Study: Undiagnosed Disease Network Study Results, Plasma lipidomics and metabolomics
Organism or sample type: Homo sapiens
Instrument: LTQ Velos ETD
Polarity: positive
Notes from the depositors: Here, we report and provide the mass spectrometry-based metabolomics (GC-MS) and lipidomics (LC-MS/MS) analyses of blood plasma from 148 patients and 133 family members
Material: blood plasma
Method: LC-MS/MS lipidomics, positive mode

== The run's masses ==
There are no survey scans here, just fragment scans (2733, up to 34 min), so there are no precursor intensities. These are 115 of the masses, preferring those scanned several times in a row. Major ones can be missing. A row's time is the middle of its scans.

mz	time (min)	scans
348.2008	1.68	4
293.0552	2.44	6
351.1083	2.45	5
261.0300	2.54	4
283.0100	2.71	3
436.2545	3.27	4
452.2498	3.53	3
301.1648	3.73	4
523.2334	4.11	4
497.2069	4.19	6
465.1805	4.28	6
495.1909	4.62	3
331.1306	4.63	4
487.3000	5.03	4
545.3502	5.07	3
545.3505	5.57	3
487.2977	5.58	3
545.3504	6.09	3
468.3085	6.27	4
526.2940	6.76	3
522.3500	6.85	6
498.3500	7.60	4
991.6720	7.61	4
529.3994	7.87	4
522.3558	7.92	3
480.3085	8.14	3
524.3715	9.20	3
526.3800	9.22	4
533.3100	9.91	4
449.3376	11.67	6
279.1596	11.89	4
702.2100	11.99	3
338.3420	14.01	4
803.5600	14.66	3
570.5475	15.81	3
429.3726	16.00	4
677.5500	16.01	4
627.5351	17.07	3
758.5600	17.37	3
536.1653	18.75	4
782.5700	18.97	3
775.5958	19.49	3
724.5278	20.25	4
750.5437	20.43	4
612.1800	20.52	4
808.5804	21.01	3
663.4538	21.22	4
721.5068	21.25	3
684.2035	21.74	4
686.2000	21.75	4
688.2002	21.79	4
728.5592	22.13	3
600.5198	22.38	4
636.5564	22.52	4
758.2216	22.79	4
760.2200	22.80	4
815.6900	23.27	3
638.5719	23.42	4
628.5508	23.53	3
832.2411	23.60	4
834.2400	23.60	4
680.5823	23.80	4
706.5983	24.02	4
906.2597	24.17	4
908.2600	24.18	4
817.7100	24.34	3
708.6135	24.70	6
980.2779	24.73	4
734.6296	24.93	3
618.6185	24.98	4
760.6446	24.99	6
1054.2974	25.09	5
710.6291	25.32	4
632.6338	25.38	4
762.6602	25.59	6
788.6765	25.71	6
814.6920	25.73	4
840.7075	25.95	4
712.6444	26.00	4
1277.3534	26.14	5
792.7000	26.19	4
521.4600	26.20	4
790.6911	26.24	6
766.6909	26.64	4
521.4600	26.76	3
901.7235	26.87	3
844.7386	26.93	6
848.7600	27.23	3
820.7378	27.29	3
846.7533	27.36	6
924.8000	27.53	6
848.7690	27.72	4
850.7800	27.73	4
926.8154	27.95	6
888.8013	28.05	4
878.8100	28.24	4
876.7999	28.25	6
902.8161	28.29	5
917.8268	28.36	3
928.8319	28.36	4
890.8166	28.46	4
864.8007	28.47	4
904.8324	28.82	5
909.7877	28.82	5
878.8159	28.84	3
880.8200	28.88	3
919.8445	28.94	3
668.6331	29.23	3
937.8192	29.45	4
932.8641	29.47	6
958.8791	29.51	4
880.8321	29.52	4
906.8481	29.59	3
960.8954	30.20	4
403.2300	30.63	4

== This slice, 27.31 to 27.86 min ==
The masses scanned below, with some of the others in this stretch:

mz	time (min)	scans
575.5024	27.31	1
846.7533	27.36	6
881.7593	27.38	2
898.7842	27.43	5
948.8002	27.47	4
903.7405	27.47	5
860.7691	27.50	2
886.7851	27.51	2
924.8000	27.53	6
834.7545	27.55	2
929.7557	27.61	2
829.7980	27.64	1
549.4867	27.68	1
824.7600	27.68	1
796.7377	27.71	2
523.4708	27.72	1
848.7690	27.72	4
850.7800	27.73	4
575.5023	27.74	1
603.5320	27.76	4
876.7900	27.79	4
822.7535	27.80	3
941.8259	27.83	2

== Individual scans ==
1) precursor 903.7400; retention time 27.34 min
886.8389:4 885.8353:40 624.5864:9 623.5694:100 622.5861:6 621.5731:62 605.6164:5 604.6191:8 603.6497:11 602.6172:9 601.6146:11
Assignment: The ion is C57H100NaO6+. A better scan would help confirm this.

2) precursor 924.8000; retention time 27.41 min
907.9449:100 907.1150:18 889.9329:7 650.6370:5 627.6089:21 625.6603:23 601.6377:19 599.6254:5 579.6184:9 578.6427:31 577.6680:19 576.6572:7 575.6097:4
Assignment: Ion formula probably C59H106NO6+. Much of the strong signal is not assigned to this ion.

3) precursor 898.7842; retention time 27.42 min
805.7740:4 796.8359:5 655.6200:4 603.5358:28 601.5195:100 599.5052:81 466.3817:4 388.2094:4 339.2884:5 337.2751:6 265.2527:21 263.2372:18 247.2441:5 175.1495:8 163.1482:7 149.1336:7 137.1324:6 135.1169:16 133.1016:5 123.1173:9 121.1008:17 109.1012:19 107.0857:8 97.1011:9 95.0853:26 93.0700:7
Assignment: triacylglycerol; TG 54:5; C57H100O6; [M+NH4]+.
Peak formulas, by exact mass: 93.0700 C7H9+; 95.0853 C7H11+; 97.1011 C7H13+; 107.0857 C8H11+; 109.1012 C8H13+; 121.1008 C9H13+; 123.1173 C9H15+; 133.1016 C10H13+; 135.1169 C10H15+; 137.1324 C10H17+; 149.1336 C11H17+; 163.1482 C12H19+; 263.2372 C18H31O+; 265.2527 C18H33O+; 337.2751 C21H37O3+; 339.2884 C21H39O3+; 599.5052 C39H67O4+; 601.5195 C39H69O4+; 603.5358 C39H71O4+

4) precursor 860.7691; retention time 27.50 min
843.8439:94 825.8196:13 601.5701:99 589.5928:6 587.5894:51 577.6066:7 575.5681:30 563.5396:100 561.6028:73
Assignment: Ion formula probably C54H102NO6+.

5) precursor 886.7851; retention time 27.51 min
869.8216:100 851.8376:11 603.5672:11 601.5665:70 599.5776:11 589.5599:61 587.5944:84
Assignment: Ion formula probably C56H104NO6+. A better scan would help confirm this.

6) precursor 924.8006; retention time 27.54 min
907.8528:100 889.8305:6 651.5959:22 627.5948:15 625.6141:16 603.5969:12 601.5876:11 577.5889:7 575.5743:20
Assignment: The ion is C59H106NO6+. A better scan would help confirm this. Much of the strong signal is not assigned to this ion.

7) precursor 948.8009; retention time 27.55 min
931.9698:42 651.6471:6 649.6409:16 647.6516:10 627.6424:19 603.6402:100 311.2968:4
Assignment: Ion formula probably C61H106NO6+.

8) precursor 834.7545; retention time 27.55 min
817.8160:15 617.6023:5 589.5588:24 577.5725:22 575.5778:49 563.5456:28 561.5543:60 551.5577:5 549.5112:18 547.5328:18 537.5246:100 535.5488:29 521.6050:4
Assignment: Ion formula probably C52H100NO6+.
Peak formulas, by exact mass: 521.6050 C37H77+; 537.5246 C35H69O3+; 575.5778 C39H75O2+; 589.5588 C39H73O3+

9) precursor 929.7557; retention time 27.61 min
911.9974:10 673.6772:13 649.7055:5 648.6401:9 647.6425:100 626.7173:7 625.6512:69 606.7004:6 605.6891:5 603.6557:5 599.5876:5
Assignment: The ion is C59H102NaO6+. A better scan would help confirm this.

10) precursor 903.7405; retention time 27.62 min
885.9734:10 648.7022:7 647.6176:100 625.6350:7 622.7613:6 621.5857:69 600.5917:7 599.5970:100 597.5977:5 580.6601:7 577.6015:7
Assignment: Appears at about the same time as scan 3, and together they fit one molecule, C57H100O6, as [M+NH4]+ there and [M+Na]+ here. That would make the ion C57H100NaO6+.

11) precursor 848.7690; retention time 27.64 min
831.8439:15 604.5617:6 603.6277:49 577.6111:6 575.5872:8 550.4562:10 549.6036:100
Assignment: The ion is C53H102NO6+. A better scan would help confirm this.

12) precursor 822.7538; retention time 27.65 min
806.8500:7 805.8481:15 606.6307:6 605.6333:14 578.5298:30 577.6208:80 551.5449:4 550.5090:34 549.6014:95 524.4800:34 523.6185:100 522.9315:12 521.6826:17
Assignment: Ion formula probably C51H100NO6+.

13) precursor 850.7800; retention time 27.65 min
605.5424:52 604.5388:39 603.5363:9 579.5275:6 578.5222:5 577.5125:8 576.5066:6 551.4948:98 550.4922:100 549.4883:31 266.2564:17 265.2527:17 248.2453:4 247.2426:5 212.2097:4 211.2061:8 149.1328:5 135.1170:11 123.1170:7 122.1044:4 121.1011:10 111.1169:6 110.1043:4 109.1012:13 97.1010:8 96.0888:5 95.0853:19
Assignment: Ion formula probably C53H102NO6+. What was isolated is the M+2 isotope of that ion.

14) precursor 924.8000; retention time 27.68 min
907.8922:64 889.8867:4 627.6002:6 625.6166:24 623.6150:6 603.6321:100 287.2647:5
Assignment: Ion formula probably C59H106NO6+. (p = 0.64).
Peak formulas, by exact mass: 623.6150 C44H79O+

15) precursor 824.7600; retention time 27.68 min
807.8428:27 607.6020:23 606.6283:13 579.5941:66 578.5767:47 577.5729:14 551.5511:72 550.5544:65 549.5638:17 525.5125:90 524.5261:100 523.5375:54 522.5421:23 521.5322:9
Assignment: Ion formula probably C51H100NO6+. What was isolated is the M+2 isotope of that ion.

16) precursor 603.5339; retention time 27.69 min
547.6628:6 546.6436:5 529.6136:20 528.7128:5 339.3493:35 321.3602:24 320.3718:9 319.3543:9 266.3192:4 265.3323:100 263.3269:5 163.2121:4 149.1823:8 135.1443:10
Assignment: The ion is C39H71O4+. A better scan would help confirm this.

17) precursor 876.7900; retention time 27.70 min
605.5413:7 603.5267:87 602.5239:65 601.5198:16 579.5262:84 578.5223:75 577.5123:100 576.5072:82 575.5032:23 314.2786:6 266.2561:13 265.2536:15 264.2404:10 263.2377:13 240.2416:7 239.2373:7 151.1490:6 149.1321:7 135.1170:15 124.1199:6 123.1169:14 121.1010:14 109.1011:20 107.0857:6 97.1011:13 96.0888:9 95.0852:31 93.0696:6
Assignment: Ion formula probably C55H104NO6+. What was isolated is the M+2 isotope of that ion.

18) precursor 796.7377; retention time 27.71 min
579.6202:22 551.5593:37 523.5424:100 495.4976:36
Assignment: The ion is C49H98NO6+. A better scan would help confirm this.

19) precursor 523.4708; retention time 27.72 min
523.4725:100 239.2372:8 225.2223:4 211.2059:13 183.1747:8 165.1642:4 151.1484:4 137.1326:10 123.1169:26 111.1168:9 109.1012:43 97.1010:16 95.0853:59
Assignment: Ion formula probably C33H63O4+.
Peak formulas, by exact mass: 95.0853 C7H11+; 97.1010 C7H13+; 109.1012 C8H13+; 111.1168 C8H15+; 123.1169 C9H15+; 137.1326 C10H17+; 151.1484 C11H19+; 165.1642 C12H21+; 183.1747 C12H23O+; 211.2059 C14H27O+; 225.2223 C15H29O+; 239.2372 C16H31O+; 523.4725 C33H63O4+ precursor

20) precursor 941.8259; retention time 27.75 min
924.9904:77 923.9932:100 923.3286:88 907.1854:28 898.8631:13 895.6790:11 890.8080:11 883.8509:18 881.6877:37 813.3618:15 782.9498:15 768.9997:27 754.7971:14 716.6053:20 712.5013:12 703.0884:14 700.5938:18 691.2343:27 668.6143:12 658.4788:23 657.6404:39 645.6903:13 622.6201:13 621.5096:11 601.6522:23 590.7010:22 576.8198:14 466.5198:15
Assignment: Ion formula probably C59H109N2O6+. This ion alone may not settle the call.

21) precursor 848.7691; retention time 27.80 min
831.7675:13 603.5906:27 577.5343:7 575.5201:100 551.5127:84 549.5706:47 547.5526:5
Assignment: Ion formula probably C53H102NO6+.

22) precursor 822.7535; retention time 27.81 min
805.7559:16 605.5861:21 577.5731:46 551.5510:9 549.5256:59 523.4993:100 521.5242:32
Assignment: Ion formula probably C51H100NO6+. A better scan would help confirm this.

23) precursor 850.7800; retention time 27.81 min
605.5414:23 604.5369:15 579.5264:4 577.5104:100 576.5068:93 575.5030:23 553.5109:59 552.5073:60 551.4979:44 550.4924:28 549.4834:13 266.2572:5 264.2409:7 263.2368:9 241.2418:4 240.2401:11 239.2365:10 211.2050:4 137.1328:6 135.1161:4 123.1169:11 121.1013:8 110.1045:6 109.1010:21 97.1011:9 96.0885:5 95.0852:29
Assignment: Ion formula probably C53H102NO6+. What was isolated is the M+2 isotope of that ion.

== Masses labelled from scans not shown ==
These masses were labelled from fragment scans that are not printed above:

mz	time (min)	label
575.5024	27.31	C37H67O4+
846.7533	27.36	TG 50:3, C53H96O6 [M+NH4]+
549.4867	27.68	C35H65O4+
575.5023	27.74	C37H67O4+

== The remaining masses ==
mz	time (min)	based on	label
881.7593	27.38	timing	probably [M+H]+ of the molecule that gives 898.7842 (TG 54:5)
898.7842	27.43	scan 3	TG 54:5, C57H100O6 [M+NH4]+
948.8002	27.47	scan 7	tentatively C61H106NO6+
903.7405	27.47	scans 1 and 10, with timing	probably [M+Na]+ of the molecule that gives 898.7842 (TG 54:5)
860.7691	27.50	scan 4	tentatively C54H102NO6+
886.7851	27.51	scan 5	tentatively C56H104NO6+
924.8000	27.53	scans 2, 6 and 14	tentatively C59H106NO6+ (the spectrum may be mixed)
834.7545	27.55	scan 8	tentatively C52H100NO6+
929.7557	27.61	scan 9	probably C59H102NaO6+
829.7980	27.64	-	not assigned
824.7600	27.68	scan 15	perhaps an isotope peak of C51H100NO6+
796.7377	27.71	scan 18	probably C49H98NO6+
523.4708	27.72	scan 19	tentatively C33H63O4+
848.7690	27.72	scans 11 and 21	probably C53H102NO6+
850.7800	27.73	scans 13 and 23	perhaps an isotope peak of C53H102NO6+
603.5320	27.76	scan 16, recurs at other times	probably C39H71O4+ (perhaps background, or a peak's tail)
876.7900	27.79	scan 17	perhaps an isotope peak of C55H104NO6+
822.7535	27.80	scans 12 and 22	tentatively C51H100NO6+
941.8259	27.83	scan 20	tentatively C59H109N2O6+

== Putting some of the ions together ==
- At 27.43 min, 3 masses probably come from one molecule, TG 54:5 (C57H100O6): 898.7842 [M+NH4]+, 881.7593 [M+H]+ and 903.7405 [M+Na]+.